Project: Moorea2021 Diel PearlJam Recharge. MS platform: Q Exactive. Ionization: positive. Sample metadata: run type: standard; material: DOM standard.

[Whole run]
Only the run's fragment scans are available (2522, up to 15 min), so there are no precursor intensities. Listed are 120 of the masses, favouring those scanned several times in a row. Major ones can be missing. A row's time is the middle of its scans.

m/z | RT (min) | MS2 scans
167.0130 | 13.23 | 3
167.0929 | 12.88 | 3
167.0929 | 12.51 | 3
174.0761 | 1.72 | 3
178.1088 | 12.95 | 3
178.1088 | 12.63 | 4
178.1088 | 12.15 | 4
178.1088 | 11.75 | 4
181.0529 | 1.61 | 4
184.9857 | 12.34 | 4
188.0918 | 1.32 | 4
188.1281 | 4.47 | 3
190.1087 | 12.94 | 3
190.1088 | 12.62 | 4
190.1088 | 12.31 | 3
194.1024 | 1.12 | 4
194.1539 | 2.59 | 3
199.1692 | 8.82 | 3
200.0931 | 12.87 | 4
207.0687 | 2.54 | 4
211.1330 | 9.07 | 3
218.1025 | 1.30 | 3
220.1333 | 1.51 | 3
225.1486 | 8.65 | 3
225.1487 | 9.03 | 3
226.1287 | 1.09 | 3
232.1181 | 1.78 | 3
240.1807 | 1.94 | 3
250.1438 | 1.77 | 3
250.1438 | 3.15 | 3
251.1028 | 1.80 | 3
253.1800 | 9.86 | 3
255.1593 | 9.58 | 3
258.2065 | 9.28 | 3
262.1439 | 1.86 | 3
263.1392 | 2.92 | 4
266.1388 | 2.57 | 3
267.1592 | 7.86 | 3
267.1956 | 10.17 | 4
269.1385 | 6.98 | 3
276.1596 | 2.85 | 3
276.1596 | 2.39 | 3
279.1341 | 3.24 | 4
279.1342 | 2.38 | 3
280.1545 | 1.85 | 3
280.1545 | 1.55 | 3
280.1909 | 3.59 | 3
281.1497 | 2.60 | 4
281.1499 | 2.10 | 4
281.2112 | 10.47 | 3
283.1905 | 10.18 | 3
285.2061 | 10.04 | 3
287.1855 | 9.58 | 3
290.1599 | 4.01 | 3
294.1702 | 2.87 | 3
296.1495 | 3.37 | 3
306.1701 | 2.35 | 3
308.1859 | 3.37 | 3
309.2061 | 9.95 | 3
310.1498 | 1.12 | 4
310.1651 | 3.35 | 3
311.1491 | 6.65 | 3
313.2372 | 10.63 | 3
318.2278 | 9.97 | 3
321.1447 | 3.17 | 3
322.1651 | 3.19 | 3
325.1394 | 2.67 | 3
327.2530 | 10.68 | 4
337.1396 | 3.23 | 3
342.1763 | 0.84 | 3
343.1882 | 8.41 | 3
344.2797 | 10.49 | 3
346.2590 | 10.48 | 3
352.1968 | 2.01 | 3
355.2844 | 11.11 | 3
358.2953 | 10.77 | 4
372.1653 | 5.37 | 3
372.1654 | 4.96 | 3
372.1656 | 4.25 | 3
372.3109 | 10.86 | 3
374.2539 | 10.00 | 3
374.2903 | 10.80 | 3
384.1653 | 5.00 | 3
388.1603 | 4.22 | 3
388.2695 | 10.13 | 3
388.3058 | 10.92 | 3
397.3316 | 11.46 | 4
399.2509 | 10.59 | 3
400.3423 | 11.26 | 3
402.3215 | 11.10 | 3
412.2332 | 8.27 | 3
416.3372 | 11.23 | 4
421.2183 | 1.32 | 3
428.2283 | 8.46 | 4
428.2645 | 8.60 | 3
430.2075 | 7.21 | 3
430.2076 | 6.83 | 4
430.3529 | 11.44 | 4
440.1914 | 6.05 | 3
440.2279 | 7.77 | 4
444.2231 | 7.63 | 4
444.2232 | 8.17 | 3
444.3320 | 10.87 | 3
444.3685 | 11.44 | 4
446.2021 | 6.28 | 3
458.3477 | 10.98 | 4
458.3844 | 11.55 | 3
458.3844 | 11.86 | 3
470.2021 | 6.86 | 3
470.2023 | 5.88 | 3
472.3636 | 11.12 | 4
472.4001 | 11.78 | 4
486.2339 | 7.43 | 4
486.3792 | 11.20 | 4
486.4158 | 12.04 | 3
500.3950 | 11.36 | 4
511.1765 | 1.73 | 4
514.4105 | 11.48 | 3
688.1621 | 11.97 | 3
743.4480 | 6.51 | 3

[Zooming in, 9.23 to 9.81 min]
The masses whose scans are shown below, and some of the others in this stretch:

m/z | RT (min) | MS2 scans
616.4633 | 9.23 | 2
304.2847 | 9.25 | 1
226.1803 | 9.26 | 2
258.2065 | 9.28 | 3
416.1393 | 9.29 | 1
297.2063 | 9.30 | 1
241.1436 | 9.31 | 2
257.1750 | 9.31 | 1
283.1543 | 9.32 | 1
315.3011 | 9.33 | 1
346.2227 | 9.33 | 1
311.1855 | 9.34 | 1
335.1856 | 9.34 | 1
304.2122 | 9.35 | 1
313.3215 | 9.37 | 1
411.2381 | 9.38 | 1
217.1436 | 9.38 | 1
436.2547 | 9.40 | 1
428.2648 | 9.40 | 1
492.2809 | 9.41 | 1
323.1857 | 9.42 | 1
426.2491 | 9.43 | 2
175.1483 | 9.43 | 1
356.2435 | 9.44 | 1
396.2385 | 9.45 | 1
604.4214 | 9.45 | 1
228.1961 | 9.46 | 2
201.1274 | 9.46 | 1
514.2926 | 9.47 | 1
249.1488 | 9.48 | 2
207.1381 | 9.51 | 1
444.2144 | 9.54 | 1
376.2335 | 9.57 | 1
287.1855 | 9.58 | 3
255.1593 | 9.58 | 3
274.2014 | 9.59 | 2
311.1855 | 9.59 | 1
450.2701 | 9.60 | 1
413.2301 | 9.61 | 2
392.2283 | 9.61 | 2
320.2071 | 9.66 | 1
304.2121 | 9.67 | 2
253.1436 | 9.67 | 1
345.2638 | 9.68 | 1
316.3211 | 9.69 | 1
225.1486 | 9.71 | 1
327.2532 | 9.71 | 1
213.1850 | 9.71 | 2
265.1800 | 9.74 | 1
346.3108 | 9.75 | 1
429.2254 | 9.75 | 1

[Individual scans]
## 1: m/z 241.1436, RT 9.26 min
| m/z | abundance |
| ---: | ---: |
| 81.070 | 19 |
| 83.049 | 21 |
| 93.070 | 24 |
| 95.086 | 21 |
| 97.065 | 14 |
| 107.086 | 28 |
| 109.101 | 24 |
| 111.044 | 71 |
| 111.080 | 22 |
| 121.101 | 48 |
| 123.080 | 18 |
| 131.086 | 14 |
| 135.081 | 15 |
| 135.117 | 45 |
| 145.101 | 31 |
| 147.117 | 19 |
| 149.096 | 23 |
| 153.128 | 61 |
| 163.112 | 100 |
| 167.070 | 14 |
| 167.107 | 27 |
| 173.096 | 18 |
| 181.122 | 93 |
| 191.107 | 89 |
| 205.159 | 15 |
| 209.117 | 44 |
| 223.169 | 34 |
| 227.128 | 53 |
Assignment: Composition C13H21O4+; not identified further.
Assigned peaks:
m/z 81.070 C6H9+
m/z 83.049 C5H7O+
m/z 93.070 C7H9+
m/z 95.086 C7H11+
m/z 97.065 C6H9O+
m/z 107.086 C8H11+
m/z 109.101 C8H13+
m/z 111.044 C6H7O2+
m/z 111.080 C7H11O+
m/z 121.101 C9H13+
m/z 123.080 C8H11O+
m/z 131.086 C10H11+
m/z 135.081 C9H11O+
m/z 135.117 C10H15+
m/z 145.101 C11H13+
m/z 147.117 C11H15+ (loss of C2H6O4)
m/z 149.096 C10H13O+ (loss of C3H8O3)
m/z 153.128 C10H17O+ (loss of C3H4O3)
m/z 163.112 C11H15O+ (loss of C2H6O3)
m/z 167.070 C9H11O3+ (loss of C4H10O)
m/z 167.107 C10H15O2+ (loss of C3H6O2)
m/z 173.096 C12H13O+
m/z 181.122 C11H17O2+ (loss of C2H4O2)
m/z 191.107 C12H15O2+
m/z 209.117 C12H17O3+ (loss of CH4O)
m/z 227.128 C12H19O4+ (loss of CH2)

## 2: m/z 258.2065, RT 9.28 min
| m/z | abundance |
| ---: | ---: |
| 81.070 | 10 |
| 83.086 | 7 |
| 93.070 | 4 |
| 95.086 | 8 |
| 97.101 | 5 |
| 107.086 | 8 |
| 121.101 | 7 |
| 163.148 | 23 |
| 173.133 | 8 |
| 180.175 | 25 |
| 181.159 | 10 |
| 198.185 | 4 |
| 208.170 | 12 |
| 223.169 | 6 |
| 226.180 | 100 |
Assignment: Composition C14H28NO3+; not identified further. Class: Fatty Acyls.
Assigned peaks:
m/z 81.070 C6H9+
m/z 83.086 C6H11+
m/z 93.070 C7H9+
m/z 95.086 C7H11+
m/z 97.101 C7H13+
m/z 107.086 C8H11+
m/z 121.101 C9H13+
m/z 163.148 C12H19+
m/z 173.133 C13H17+
m/z 180.175 C12H22N+ (loss of C2H6O3)
m/z 181.159 C12H21O+ (loss of C2H7NO2)
m/z 198.185 C12H24NO+ (loss of C2H4O2)
m/z 208.170 C13H22NO+
m/z 223.169 C14H23O2+ (loss of H2O + NH3)
m/z 226.180 C13H24NO2+ (loss of CH4O)

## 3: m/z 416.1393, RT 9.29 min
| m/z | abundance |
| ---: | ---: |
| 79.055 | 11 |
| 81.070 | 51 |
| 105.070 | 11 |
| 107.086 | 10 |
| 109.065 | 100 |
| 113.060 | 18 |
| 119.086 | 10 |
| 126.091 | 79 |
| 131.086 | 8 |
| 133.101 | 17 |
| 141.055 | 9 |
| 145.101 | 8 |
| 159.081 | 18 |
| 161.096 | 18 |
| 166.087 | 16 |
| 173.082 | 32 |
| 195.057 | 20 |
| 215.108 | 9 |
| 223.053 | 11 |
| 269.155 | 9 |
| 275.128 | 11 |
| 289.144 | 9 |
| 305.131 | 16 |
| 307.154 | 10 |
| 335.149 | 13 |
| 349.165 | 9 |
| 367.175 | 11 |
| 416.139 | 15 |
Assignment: Small ions: 173.082 C8H13O4+, 166.087 C9H12NO2+, 145.101 C11H13+, 133.101 C10H13+, 131.086 C10H11+, 126.091 C7H12NO+, 119.086 C9H11+, 113.060 C6H9O2+, 109.065 C7H9O+, 107.086 C8H11+, 105.070 C8H9+, 81.070 C6H9+, 79.055 C6H7+.

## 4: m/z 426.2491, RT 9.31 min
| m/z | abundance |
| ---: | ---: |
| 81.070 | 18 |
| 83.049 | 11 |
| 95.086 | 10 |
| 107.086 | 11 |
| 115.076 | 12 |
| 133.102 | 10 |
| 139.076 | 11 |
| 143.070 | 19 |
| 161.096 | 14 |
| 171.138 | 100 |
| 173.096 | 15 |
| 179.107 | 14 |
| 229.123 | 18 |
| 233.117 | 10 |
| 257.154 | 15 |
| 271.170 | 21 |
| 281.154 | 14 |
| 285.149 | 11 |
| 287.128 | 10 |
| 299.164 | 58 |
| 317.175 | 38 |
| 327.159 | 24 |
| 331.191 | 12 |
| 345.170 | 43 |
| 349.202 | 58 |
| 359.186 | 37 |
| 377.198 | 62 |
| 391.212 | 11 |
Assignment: Ion C22H36NO7+, likely [M+NH4]+ of C22H32O7; structure open.
Assigned peaks:
m/z 81.070 C6H9+
m/z 83.049 C5H7O+
m/z 95.086 C7H11+
m/z 107.086 C8H11+
m/z 115.076 C6H11O2+
m/z 133.102 C10H13+
m/z 139.076 C8H11O2+
m/z 143.070 C7H11O3+
m/z 161.096 C11H13O+
m/z 171.138 C10H19O2+
m/z 173.096 C12H13O+
m/z 179.107 C11H15O2+
m/z 229.123 C15H17O2+
m/z 233.117 C14H17O3+
m/z 281.154 C19H21O2+
m/z 299.164 C19H23O3+
m/z 317.175 C19H25O4+
m/z 327.159 C20H23O4+
m/z 331.191 C20H27O4+
m/z 345.170 C20H25O5+
m/z 349.202 C20H29O5+ (loss of C2H7NO2)
m/z 359.186 C21H27O5+
m/z 391.212 C22H31O6+ (loss of H2O + NH3)

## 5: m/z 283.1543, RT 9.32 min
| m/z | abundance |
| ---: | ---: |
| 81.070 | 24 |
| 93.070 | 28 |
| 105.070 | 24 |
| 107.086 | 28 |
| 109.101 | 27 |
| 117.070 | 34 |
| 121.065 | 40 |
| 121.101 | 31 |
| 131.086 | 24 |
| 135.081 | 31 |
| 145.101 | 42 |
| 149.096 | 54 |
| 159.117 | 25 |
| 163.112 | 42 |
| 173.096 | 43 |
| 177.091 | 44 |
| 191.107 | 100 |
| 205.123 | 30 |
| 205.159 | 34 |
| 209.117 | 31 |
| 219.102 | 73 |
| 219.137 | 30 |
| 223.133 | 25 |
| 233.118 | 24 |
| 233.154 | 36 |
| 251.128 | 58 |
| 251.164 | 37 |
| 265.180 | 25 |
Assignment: Composition C15H23O5+; not identified further.
Assigned peaks:
m/z 81.070 C6H9+
m/z 93.070 C7H9+
m/z 105.070 C8H9+
m/z 107.086 C8H11+
m/z 109.101 C8H13+
m/z 117.070 C9H9+
m/z 121.065 C8H9O+
m/z 121.101 C9H13+
m/z 131.086 C10H11+
m/z 135.081 C9H11O+
m/z 145.101 C11H13+
m/z 149.096 C10H13O+
m/z 159.117 C12H15+
m/z 163.112 C11H15O+
m/z 173.096 C12H13O+
m/z 177.091 C11H13O2+
m/z 191.107 C12H15O2+ (loss of C3H8O3)
m/z 205.123 C13H17O2+ (loss of C2H6O3)
m/z 205.159 C14H21O+ (loss of CH2O4)
m/z 209.117 C12H17O3+ (loss of C3H6O2)
m/z 219.102 C13H15O3+
m/z 223.133 C13H19O3+ (loss of C2H4O2)
m/z 233.118 C14H17O3+
m/z 251.128 C14H19O4+ (loss of CH4O)

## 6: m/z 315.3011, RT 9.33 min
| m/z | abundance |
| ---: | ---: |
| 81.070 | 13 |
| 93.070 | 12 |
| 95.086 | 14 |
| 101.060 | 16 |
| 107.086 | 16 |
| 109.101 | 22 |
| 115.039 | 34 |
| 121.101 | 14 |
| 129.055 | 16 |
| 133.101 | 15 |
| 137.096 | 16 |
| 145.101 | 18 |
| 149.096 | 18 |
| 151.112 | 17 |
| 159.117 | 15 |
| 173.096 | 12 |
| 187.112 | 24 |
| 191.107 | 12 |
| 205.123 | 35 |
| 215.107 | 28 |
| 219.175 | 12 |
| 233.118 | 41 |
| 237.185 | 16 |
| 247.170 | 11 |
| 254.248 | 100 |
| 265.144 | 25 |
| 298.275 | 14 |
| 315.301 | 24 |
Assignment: Precursor loses NH3 to 298.275. Small ions: 115.039 C5H7O3+, 109.101 C8H13+, 107.086 C8H11+, 101.060 C5H9O2+, 95.086 C7H11+, 93.070 C7H9+, 81.070 C6H9+.

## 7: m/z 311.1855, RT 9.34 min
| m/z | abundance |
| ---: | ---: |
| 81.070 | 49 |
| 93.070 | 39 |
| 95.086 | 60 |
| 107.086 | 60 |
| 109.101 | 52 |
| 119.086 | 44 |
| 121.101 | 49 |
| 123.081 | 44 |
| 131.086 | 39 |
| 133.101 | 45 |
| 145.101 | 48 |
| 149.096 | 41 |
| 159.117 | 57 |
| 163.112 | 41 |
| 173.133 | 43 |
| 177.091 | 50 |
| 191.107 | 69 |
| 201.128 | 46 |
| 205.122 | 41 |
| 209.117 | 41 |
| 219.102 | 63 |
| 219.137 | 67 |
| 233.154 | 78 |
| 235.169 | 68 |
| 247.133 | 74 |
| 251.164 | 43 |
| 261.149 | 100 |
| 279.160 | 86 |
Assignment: Composition C17H27O5+; not identified further.
Assigned peaks:
m/z 81.070 C6H9+
m/z 93.070 C7H9+
m/z 95.086 C7H11+
m/z 107.086 C8H11+
m/z 109.101 C8H13+
m/z 119.086 C9H11+
m/z 121.101 C9H13+
m/z 123.081 C8H11O+
m/z 131.086 C10H11+
m/z 133.101 C10H13+
m/z 145.101 C11H13+
m/z 149.096 C10H13O+
m/z 159.117 C12H15+
m/z 163.112 C11H15O+
m/z 173.133 C13H17+
m/z 177.091 C11H13O2+
m/z 191.107 C12H15O2+
m/z 201.128 C14H17O+
m/z 205.122 C13H17O2+
m/z 209.117 C12H17O3+
m/z 219.137 C14H19O2+ (loss of C3H8O3)
m/z 233.154 C15H21O2+ (loss of C2H6O3)
m/z 235.169 C15H23O2+ (loss of C2H4O3)
m/z 247.133 C15H19O3+
m/z 251.164 C15H23O3+ (loss of C2H4O2)
m/z 261.149 C16H21O3+
m/z 279.160 C16H23O4+ (loss of CH4O)

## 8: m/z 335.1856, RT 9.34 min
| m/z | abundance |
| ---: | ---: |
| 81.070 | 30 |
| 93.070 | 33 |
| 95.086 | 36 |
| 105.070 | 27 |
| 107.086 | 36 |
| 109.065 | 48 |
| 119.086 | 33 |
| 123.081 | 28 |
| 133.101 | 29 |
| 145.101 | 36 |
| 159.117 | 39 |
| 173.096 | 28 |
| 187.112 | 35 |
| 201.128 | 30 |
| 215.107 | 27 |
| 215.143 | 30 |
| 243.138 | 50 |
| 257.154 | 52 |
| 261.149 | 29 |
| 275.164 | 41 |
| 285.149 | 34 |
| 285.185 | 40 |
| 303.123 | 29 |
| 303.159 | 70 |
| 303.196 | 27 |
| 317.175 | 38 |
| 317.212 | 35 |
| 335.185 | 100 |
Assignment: Composition C19H27O5+; not identified further.
Assigned peaks:
m/z 81.070 C6H9+
m/z 93.070 C7H9+
m/z 95.086 C7H11+
m/z 105.070 C8H9+
m/z 107.086 C8H11+
m/z 109.065 C7H9O+
m/z 119.086 C9H11+
m/z 123.081 C8H11O+
m/z 133.101 C10H13+
m/z 145.101 C11H13+
m/z 159.117 C12H15+
m/z 173.096 C12H13O+
m/z 187.112 C13H15O+
m/z 201.128 C14H17O+
m/z 215.107 C14H15O2+
m/z 215.143 C15H19O+
m/z 243.138 C16H19O2+ (loss of C3H8O3)
m/z 257.154 C17H21O2+ (loss of C2H6O3)
m/z 261.149 C16H21O3+ (loss of C3H6O2)
m/z 275.164 C17H23O3+ (loss of C2H4O2)
m/z 285.149 C18H21O3+
m/z 303.159 C18H23O4+ (loss of CH4O)
m/z 317.175 C19H25O4+ (loss of H2O)
m/z 335.185 C19H27O5+ (precursor)

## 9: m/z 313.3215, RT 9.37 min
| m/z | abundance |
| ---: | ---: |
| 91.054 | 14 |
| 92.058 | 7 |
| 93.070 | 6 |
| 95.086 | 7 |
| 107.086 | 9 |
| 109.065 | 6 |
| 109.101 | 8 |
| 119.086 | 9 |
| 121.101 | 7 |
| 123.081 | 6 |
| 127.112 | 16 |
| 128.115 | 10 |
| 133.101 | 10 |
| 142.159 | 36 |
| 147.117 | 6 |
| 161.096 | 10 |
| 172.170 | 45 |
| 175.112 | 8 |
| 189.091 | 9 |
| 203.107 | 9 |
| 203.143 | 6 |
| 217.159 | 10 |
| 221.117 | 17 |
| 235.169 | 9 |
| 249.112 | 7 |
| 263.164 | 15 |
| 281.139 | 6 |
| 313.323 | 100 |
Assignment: Ion formula probably C19H41N2O+.
Assigned peaks:
m/z 91.054 C7H7+
m/z 93.070 C7H9+
m/z 95.086 C7H11+
m/z 107.086 C8H11+
m/z 109.065 C7H9O+
m/z 109.101 C8H13+
m/z 119.086 C9H11+
m/z 121.101 C9H13+
m/z 123.081 C8H11O+
m/z 127.112 C8H15O+
m/z 133.101 C10H13+
m/z 142.159 C9H20N+
m/z 147.117 C11H15+
m/z 172.170 C10H22NO+
m/z 313.323 C19H41N2O+ (precursor)

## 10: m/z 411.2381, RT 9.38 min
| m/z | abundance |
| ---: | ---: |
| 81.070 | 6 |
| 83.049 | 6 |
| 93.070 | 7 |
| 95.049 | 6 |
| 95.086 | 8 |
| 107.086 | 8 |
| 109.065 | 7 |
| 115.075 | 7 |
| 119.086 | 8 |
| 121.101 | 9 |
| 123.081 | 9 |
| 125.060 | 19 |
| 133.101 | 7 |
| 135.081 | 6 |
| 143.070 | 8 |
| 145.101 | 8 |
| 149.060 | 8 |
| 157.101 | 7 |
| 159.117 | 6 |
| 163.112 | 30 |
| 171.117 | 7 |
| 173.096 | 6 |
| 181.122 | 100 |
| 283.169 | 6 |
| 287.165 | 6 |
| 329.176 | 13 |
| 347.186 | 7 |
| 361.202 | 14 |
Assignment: Ion C22H35O7+, likely [M+H]+ of C22H34O7; structure open.
Assigned peaks:
m/z 81.070 C6H9+
m/z 83.049 C5H7O+
m/z 93.070 C7H9+
m/z 95.049 C6H7O+
m/z 95.086 C7H11+
m/z 107.086 C8H11+
m/z 109.065 C7H9O+
m/z 115.075 C6H11O2+
m/z 119.086 C9H11+
m/z 121.101 C9H13+
m/z 123.081 C8H11O+
m/z 125.060 C7H9O2+
m/z 133.101 C10H13+
m/z 135.081 C9H11O+
m/z 143.070 C7H11O3+
m/z 145.101 C11H13+
m/z 149.060 C9H9O2+
m/z 157.101 C12H13+
m/z 159.117 C12H15+
m/z 163.112 C11H15O+
m/z 171.117 C13H15+
m/z 173.096 C12H13O+
m/z 181.122 C11H17O2+
m/z 283.169 C19H23O2+
m/z 329.176 C20H25O4+
m/z 347.186 C20H27O5+
m/z 361.202 C21H29O5+

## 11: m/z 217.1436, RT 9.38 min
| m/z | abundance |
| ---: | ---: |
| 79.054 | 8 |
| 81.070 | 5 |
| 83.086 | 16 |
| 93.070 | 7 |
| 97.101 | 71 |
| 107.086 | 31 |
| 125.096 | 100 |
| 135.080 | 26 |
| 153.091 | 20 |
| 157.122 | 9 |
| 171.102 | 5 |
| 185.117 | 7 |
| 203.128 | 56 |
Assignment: [M+H]+ of C11H20O4, probably Dimethyl azelate, COC(=O)CCCCCCCC(=O)OC.
Assigned peaks:
m/z 79.054 C6H7+
m/z 81.070 C6H9+
m/z 83.086 C6H11+
m/z 93.070 C7H9+
m/z 97.101 C7H13+
m/z 107.086 C8H11+
m/z 125.096 C8H13O+ (loss of C3H8O3)
m/z 135.080 C9H11O+
m/z 153.091 C9H13O2+
m/z 157.122 C9H17O2+ from *CCCCCCCC(=O)OC
m/z 171.102 C9H15O3+ (loss of C2H6O)
m/z 185.117 C10H17O3+ (loss of CH4O)
m/z 203.128 C10H19O4+ (loss of CH2)
Structure candidates for C11H20O4 [M+H]+, most likely first:
Dimethyl azelate, COC(=O)CCCCCCCC(=O)OC (0.71)
10-Methoxy-10-oxodecanoic acid, COC(=O)CCCCCCCCC(=O)O (0.04)
not listed (0.25)

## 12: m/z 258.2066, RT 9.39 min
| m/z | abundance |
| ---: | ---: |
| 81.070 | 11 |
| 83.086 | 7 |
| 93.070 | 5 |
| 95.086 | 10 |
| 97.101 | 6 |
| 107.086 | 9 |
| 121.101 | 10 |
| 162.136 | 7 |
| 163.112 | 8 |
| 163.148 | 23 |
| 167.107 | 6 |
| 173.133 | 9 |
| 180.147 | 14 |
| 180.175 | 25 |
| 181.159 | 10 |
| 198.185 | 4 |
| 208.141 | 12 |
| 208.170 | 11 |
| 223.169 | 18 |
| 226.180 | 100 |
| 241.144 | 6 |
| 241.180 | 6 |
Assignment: Ion C14H28NO3+, likely [M+H]+ of C14H27NO3; structure open.
Assigned peaks:
m/z 81.070 C6H9+
m/z 83.086 C6H11+
m/z 93.070 C7H9+
m/z 95.086 C7H11+
m/z 97.101 C7H13+
m/z 107.086 C8H11+
m/z 121.101 C9H13+
m/z 163.112 C11H15O+
m/z 163.148 C12H19+
m/z 173.133 C13H17+
m/z 180.175 C12H22N+ (loss of C2H6O3)
m/z 181.159 C12H21O+ (loss of C2H7NO2)
m/z 198.185 C12H24NO+ (loss of C2H4O2)
m/z 208.170 C13H22NO+
m/z 223.169 C14H23O2+ (loss of H2O + NH3)
m/z 226.180 C13H24NO2+ (loss of CH4O)
m/z 241.180 C14H25O3+ (loss of NH3)
Structure candidates for C14H27NO3 [M+H]+, most likely first:
COC(=O)CCCCCCCCCCCC(N)=O (in silico) (0.09)
14-amino-14-oxotetradecanoic acid, NC(=O)CCCCCCCCCCCCC(=O)O (in silico) (0.03)
not listed (0.88)

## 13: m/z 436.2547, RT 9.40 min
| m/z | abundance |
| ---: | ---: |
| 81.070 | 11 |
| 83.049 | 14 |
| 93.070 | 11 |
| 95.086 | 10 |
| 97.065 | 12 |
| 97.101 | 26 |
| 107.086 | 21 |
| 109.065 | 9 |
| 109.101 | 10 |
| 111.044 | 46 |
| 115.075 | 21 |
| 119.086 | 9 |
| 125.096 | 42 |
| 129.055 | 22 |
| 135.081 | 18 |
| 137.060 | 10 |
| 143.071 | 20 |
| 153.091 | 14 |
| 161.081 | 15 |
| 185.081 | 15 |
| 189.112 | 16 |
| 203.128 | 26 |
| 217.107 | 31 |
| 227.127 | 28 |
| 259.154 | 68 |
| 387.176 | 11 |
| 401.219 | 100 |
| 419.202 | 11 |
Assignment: Ion C20H38NO9+, likely [M+NH4]+ of C20H34O9; structure open.
Assigned peaks:
m/z 81.070 C6H9+
m/z 83.049 C5H7O+
m/z 93.070 C7H9+
m/z 95.086 C7H11+
m/z 97.065 C6H9O+
m/z 97.101 C7H13+
m/z 107.086 C8H11+
m/z 109.065 C7H9O+
m/z 109.101 C8H13+
m/z 111.044 C6H7O2+
m/z 115.075 C6H11O2+
m/z 119.086 C9H11+
m/z 125.096 C8H13O+
m/z 129.055 C6H9O3+
m/z 135.081 C9H11O+
m/z 137.060 C8H9O2+
m/z 143.071 C7H11O3+
m/z 153.091 C9H13O2+
m/z 161.081 C7H13O4+
m/z 185.081 C9H13O4+
m/z 189.112 C9H17O4+
m/z 203.128 C10H19O4+
m/z 217.107 C10H17O5+
m/z 227.127 C12H19O4+
m/z 259.154 C13H23O5+

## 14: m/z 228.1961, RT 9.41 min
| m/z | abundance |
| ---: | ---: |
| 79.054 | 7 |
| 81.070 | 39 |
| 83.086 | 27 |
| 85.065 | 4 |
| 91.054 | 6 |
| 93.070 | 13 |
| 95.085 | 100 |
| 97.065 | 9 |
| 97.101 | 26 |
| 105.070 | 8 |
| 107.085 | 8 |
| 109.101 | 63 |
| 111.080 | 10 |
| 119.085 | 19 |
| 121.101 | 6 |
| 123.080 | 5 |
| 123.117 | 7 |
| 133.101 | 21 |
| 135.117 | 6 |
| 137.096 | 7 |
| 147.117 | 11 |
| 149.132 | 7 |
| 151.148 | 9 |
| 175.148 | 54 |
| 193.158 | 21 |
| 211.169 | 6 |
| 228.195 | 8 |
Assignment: Composition C13H26NO2+; not identified further.
Assigned peaks:
m/z 79.054 C6H7+
m/z 81.070 C6H9+
m/z 83.086 C6H11+
m/z 85.065 C5H9O+
m/z 91.054 C7H7+
m/z 93.070 C7H9+
m/z 95.085 C7H11+
m/z 97.065 C6H9O+
m/z 97.101 C7H13+
m/z 105.070 C8H9+
m/z 107.085 C8H11+
m/z 109.101 C8H13+
m/z 111.080 C7H11O+
m/z 119.085 C9H11+
m/z 121.101 C9H13+
m/z 123.080 C8H11O+
m/z 123.117 C9H15+
m/z 133.101 C10H13+
m/z 135.117 C10H15+
m/z 147.117 C11H15+
m/z 149.132 C11H17+
m/z 151.148 C11H19+ (loss of C2H7NO2)
m/z 175.148 C13H19+ (loss of 2 H2O + NH3)
m/z 193.158 C13H21O+ (loss of H2O + NH3)
m/z 211.169 C13H23O2+ (loss of NH3)
m/z 228.195 C13H26NO2+ (precursor)

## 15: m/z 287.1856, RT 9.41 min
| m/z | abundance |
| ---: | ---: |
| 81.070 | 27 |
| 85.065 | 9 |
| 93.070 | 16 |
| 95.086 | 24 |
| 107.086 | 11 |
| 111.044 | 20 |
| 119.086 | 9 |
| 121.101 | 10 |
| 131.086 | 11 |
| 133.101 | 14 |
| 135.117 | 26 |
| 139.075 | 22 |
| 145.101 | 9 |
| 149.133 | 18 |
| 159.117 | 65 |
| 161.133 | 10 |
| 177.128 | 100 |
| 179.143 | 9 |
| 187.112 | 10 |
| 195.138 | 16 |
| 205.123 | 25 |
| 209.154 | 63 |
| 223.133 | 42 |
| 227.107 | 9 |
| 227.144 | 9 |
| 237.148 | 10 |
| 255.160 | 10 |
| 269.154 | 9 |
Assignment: Ion C15H27O5+, likely [M+H]+ of C15H26O5; structure open.
Assigned peaks:
m/z 81.070 C6H9+
m/z 85.065 C5H9O+
m/z 93.070 C7H9+
m/z 95.086 C7H11+
m/z 107.086 C8H11+
m/z 111.044 C6H7O2+
m/z 119.086 C9H11+
m/z 121.101 C9H13+
m/z 131.086 C10H11+
m/z 133.101 C10H13+
m/z 135.117 C10H15+
m/z 139.075 C8H11O2+
m/z 145.101 C11H13+
m/z 149.133 C11H17+
m/z 159.117 C12H15+
m/z 161.133 C12H17+
m/z 177.128 C12H17O+
m/z 179.143 C12H19O+
m/z 187.112 C13H15O+
m/z 195.138 C12H19O2+ (loss of C3H8O3)
m/z 205.123 C13H17O2+
m/z 209.154 C13H21O2+ (loss of C2H6O3)
m/z 223.133 C13H19O3+
m/z 237.148 C14H21O3+
m/z 255.160 C14H23O4+ (loss of CH4O)

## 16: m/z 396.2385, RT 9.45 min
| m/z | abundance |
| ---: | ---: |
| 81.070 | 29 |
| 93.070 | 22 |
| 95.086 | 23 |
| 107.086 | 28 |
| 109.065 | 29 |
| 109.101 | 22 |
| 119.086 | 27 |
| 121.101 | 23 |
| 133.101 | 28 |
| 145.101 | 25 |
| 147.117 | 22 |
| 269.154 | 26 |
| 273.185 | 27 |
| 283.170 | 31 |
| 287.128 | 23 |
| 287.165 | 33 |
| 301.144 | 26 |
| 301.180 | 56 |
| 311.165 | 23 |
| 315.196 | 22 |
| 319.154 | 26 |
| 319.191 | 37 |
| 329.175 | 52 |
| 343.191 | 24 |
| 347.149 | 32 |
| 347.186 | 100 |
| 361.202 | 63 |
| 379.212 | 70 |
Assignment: Composition C21H34NO6+; not identified further.
Assigned peaks:
m/z 81.070 C6H9+
m/z 93.070 C7H9+
m/z 95.086 C7H11+
m/z 107.086 C8H11+
m/z 109.065 C7H9O+
m/z 109.101 C8H13+
m/z 119.086 C9H11+
m/z 121.101 C9H13+
m/z 133.101 C10H13+
m/z 145.101 C11H13+
m/z 147.117 C11H15+
m/z 269.154 C18H21O2+
m/z 273.185 C18H25O2+
m/z 283.170 C19H23O2+
m/z 287.165 C18H23O3+
m/z 301.144 C18H21O4+
m/z 301.180 C19H25O3+
m/z 311.165 C20H23O3+
m/z 315.196 C20H27O3+
m/z 319.154 C18H23O5+
m/z 319.191 C19H27O4+ (loss of C2H7NO2)
m/z 329.175 C20H25O4+
m/z 343.191 C21H27O4+ (loss of 2 H2O + NH3)
m/z 347.186 C20H27O5+
m/z 361.202 C21H29O5+ (loss of H2O + NH3)
m/z 379.212 C21H31O6+ (loss of NH3)

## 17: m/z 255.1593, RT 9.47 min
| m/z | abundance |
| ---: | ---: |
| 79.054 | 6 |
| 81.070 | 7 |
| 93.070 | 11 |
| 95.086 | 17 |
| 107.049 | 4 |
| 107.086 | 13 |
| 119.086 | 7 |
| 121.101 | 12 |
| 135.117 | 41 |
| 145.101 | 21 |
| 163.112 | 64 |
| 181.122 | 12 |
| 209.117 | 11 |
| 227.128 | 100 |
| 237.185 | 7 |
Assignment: Ion C14H23O4+, likely [M+H]+ of C14H22O4; structure open.
Assigned peaks:
m/z 79.054 C6H7+
m/z 81.070 C6H9+
m/z 93.070 C7H9+
m/z 95.086 C7H11+
m/z 107.049 C7H7O+
m/z 107.086 C8H11+
m/z 119.086 C9H11+
m/z 121.101 C9H13+
m/z 135.117 C10H15+
m/z 145.101 C11H13+
m/z 163.112 C11H15O+ (loss of C3H8O3)
m/z 181.122 C11H17O2+ (loss of C3H6O2)
m/z 209.117 C12H17O3+ (loss of C2H6O)
m/z 227.128 C12H19O4+ (loss of C2H4)

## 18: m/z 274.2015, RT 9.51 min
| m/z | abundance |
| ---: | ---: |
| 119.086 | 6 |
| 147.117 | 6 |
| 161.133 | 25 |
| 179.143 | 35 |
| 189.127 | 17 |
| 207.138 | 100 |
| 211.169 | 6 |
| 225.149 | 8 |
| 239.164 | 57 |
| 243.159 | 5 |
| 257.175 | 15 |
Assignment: Composition C14H28NO4+; not identified further.
Assigned peaks:
m/z 119.086 C9H11+
m/z 147.117 C11H15+
m/z 161.133 C12H17+
m/z 179.143 C12H19O+
m/z 189.127 C13H17O+
m/z 207.138 C13H19O2+
m/z 211.169 C13H23O2+ (loss of CH5NO2)
m/z 225.149 C13H21O3+
m/z 239.164 C14H23O3+ (loss of H2O + NH3)
m/z 243.159 C13H23O4+ (loss of CH5N)
m/z 257.175 C14H25O4+ (loss of NH3)

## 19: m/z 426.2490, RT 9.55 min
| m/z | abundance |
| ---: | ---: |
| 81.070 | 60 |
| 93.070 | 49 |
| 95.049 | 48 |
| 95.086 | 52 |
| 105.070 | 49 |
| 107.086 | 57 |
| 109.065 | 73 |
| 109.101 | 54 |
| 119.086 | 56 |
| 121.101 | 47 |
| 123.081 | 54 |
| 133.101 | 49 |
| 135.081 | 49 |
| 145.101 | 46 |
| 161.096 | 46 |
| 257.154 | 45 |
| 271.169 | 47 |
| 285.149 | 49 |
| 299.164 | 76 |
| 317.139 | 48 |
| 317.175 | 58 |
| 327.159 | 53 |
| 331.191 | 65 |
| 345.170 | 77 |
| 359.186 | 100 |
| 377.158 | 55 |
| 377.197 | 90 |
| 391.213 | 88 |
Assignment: Ion C22H36NO7+, likely [M+NH4]+ of C22H32O7; structure open.
Assigned peaks:
m/z 81.070 C6H9+
m/z 93.070 C7H9+
m/z 95.049 C6H7O+
m/z 95.086 C7H11+
m/z 105.070 C8H9+
m/z 107.086 C8H11+
m/z 109.065 C7H9O+
m/z 109.101 C8H13+
m/z 119.086 C9H11+
m/z 121.101 C9H13+
m/z 123.081 C8H11O+
m/z 133.101 C10H13+
m/z 135.081 C9H11O+
m/z 145.101 C11H13+
m/z 161.096 C11H13O+
m/z 299.164 C19H23O3+
m/z 317.175 C19H25O4+
m/z 327.159 C20H23O4+
m/z 331.191 C20H27O4+
m/z 345.170 C20H25O5+
m/z 359.186 C21H27O5+
m/z 377.197 C21H29O6+

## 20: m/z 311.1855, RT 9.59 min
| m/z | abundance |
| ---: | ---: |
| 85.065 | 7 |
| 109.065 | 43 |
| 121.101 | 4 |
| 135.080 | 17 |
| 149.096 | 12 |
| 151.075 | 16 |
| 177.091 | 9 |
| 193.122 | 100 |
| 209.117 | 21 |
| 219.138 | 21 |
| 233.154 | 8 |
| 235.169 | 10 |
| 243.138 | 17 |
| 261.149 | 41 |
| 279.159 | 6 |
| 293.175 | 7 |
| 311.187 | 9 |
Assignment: Composition C17H27O5+; not identified further.
Assigned peaks:
m/z 85.065 C5H9O+
m/z 109.065 C7H9O+
m/z 121.101 C9H13+
m/z 135.080 C9H11O+
m/z 149.096 C10H13O+
m/z 151.075 C9H11O2+
m/z 177.091 C11H13O2+
m/z 193.122 C12H17O2+
m/z 209.117 C12H17O3+
m/z 219.138 C14H19O2+ (loss of C3H8O3)
m/z 233.154 C15H21O2+ (loss of C2H6O3)
m/z 235.169 C15H23O2+ (loss of C2H4O3)
m/z 243.138 C16H19O2+
m/z 261.149 C16H21O3+
m/z 279.159 C16H23O4+ (loss of CH4O)
m/z 293.175 C17H25O4+ (loss of H2O)
m/z 311.187 C17H27O5+ (precursor)

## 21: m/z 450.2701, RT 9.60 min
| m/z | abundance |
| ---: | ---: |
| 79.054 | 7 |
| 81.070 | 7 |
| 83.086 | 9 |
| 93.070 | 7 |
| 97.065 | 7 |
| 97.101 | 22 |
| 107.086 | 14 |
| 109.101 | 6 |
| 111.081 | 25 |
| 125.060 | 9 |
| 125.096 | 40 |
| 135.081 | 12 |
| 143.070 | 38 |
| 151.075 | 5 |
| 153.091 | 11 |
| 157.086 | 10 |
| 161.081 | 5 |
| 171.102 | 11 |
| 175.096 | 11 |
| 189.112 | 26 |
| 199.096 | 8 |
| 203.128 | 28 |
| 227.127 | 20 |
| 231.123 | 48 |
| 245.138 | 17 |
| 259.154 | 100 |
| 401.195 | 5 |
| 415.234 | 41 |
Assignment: Ion C21H40NO9+, likely [M+NH4]+ of C21H36O9; structure open.
Assigned peaks:
m/z 79.054 C6H7+
m/z 81.070 C6H9+
m/z 83.086 C6H11+
m/z 93.070 C7H9+
m/z 97.065 C6H9O+
m/z 97.101 C7H13+
m/z 107.086 C8H11+
m/z 109.101 C8H13+
m/z 111.081 C7H11O+
m/z 125.060 C7H9O2+
m/z 125.096 C8H13O+
m/z 135.081 C9H11O+
m/z 143.070 C7H11O3+
m/z 151.075 C9H11O2+
m/z 153.091 C9H13O2+
m/z 157.086 C8H13O3+
m/z 161.081 C7H13O4+
m/z 171.102 C9H15O3+
m/z 175.096 C8H15O4+
m/z 189.112 C9H17O4+
m/z 199.096 C10H15O4+
m/z 203.128 C10H19O4+
m/z 227.127 C12H19O4+
m/z 231.123 C11H19O5+
m/z 245.138 C12H21O5+
m/z 259.154 C13H23O5+
m/z 415.234 C21H35O8+ (loss of H2O + NH3)

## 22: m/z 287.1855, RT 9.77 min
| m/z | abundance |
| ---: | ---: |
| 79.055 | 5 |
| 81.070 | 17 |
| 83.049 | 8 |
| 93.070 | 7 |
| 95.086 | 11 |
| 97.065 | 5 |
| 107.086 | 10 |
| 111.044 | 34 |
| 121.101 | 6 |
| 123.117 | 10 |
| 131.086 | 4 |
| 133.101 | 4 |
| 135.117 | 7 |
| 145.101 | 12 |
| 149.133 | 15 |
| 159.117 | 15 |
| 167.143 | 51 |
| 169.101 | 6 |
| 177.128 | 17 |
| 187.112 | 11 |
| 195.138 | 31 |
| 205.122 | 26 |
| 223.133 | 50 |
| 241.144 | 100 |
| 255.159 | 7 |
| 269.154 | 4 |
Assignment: Ion C15H27O5+, likely [M+H]+ of C15H26O5; structure open.
Assigned peaks:
m/z 79.055 C6H7+
m/z 81.070 C6H9+
m/z 83.049 C5H7O+
m/z 93.070 C7H9+
m/z 95.086 C7H11+
m/z 97.065 C6H9O+
m/z 107.086 C8H11+
m/z 111.044 C6H7O2+
m/z 121.101 C9H13+
m/z 123.117 C9H15+
m/z 131.086 C10H11+
m/z 133.101 C10H13+
m/z 135.117 C10H15+
m/z 145.101 C11H13+
m/z 149.133 C11H17+
m/z 159.117 C12H15+
m/z 167.143 C11H19O+
m/z 169.101 C13H13+
m/z 177.128 C12H17O+
m/z 187.112 C13H15O+
m/z 195.138 C12H19O2+ (loss of C3H8O3)
m/z 205.122 C13H17O2+
m/z 223.133 C13H19O3+
m/z 241.144 C13H21O4+ (loss of C2H6O)
m/z 255.159 C14H23O4+ (loss of CH4O)

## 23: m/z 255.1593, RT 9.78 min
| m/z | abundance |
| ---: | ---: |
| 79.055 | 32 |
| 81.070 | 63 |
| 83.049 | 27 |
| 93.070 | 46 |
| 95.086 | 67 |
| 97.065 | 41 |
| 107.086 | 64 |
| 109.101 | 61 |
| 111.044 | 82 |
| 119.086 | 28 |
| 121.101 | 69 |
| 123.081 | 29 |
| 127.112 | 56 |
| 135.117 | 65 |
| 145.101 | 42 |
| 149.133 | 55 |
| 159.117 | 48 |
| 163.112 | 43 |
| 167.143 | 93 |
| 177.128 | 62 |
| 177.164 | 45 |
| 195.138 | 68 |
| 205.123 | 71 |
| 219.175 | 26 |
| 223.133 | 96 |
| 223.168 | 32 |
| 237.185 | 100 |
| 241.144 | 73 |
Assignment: Composition C14H23O4+; not identified further. Possibly formed in the source.
Assigned peaks:
m/z 79.055 C6H7+
m/z 81.070 C6H9+
m/z 83.049 C5H7O+
m/z 93.070 C7H9+
m/z 95.086 C7H11+
m/z 97.065 C6H9O+
m/z 107.086 C8H11+
m/z 109.101 C8H13+
m/z 111.044 C6H7O2+
m/z 119.086 C9H11+
m/z 121.101 C9H13+
m/z 123.081 C8H11O+
m/z 127.112 C8H15O+
m/z 135.117 C10H15+
m/z 145.101 C11H13+
m/z 149.133 C11H17+
m/z 159.117 C12H15+
m/z 163.112 C11H15O+ (loss of C3H8O3)
m/z 167.143 C11H19O+ (loss of C3H4O3)
m/z 177.128 C12H17O+ (loss of C2H6O3)
m/z 177.164 C13H21+ (loss of CH2O4)
m/z 195.138 C12H19O2+ (loss of C2H4O2)
m/z 205.123 C13H17O2+
m/z 223.133 C13H19O3+ (loss of CH4O)
m/z 241.144 C13H21O4+ (loss of CH2)

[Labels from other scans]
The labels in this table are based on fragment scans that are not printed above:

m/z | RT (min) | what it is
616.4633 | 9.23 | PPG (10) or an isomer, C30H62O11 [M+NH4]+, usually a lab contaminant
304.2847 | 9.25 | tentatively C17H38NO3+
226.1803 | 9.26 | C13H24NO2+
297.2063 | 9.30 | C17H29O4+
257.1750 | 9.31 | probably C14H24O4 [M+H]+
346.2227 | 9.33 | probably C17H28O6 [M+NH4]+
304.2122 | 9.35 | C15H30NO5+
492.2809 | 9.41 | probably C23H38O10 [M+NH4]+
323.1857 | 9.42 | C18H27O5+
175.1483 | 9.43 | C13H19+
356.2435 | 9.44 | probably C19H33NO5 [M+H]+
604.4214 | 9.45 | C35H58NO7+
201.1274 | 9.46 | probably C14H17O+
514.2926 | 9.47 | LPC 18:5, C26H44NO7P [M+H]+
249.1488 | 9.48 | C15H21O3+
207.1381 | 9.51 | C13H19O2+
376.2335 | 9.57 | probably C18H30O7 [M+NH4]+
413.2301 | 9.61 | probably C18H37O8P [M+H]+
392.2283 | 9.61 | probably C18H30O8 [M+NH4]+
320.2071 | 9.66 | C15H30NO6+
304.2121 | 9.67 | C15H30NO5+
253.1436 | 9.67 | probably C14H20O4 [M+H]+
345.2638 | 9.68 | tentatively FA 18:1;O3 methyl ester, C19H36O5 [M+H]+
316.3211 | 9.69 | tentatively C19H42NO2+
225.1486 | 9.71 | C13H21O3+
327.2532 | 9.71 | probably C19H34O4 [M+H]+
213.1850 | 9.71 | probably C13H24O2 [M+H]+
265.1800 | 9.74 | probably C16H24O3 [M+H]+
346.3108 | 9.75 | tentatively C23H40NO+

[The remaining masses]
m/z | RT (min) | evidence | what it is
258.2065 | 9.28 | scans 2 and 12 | probably C14H27NO3 [M+H]+
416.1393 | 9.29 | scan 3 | not assigned
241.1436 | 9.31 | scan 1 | C13H21O4+
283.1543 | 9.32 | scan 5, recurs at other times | C15H23O5+ (perhaps background, or a peak's tail)
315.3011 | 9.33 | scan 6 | not assigned
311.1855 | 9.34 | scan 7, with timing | probably [M+H-H2O]+ of the molecule that gives 346.2227 (C17H28O6)
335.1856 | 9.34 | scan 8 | C19H27O5+
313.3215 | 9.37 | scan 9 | tentatively C19H41N2O+
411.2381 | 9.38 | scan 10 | probably C22H34O7 [M+H]+
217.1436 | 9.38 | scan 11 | likely Dimethyl azelate, C11H20O4 [M+H]+
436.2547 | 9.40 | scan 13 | probably C20H34O9 [M+NH4]+
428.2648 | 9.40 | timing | probably [M+NH4]+ of the molecule that gives 411.2381 (C22H34O7)
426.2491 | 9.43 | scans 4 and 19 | probably C22H32O7 [M+NH4]+
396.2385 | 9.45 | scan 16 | C21H34NO6+
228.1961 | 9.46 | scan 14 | C13H26NO2+
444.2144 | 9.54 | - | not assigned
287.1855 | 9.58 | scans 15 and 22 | probably C15H26O5 [M+H]+
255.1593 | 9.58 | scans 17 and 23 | probably C14H22O4 [M+H]+
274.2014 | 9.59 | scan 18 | C14H28NO4+
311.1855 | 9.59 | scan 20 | C17H27O5+
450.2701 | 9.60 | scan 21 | probably C21H36O9 [M+NH4]+
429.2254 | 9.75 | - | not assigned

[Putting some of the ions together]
- At 9.33 min, 2 masses probably come from one molecule, C17H28O6: 346.2227 [M+NH4]+ and 311.1855 [M+H-H2O]+.
- At 9.38 min, 2 masses probably come from one molecule, C22H34O7: 411.2381 [M+H]+ and 428.2648 [M+NH4]+.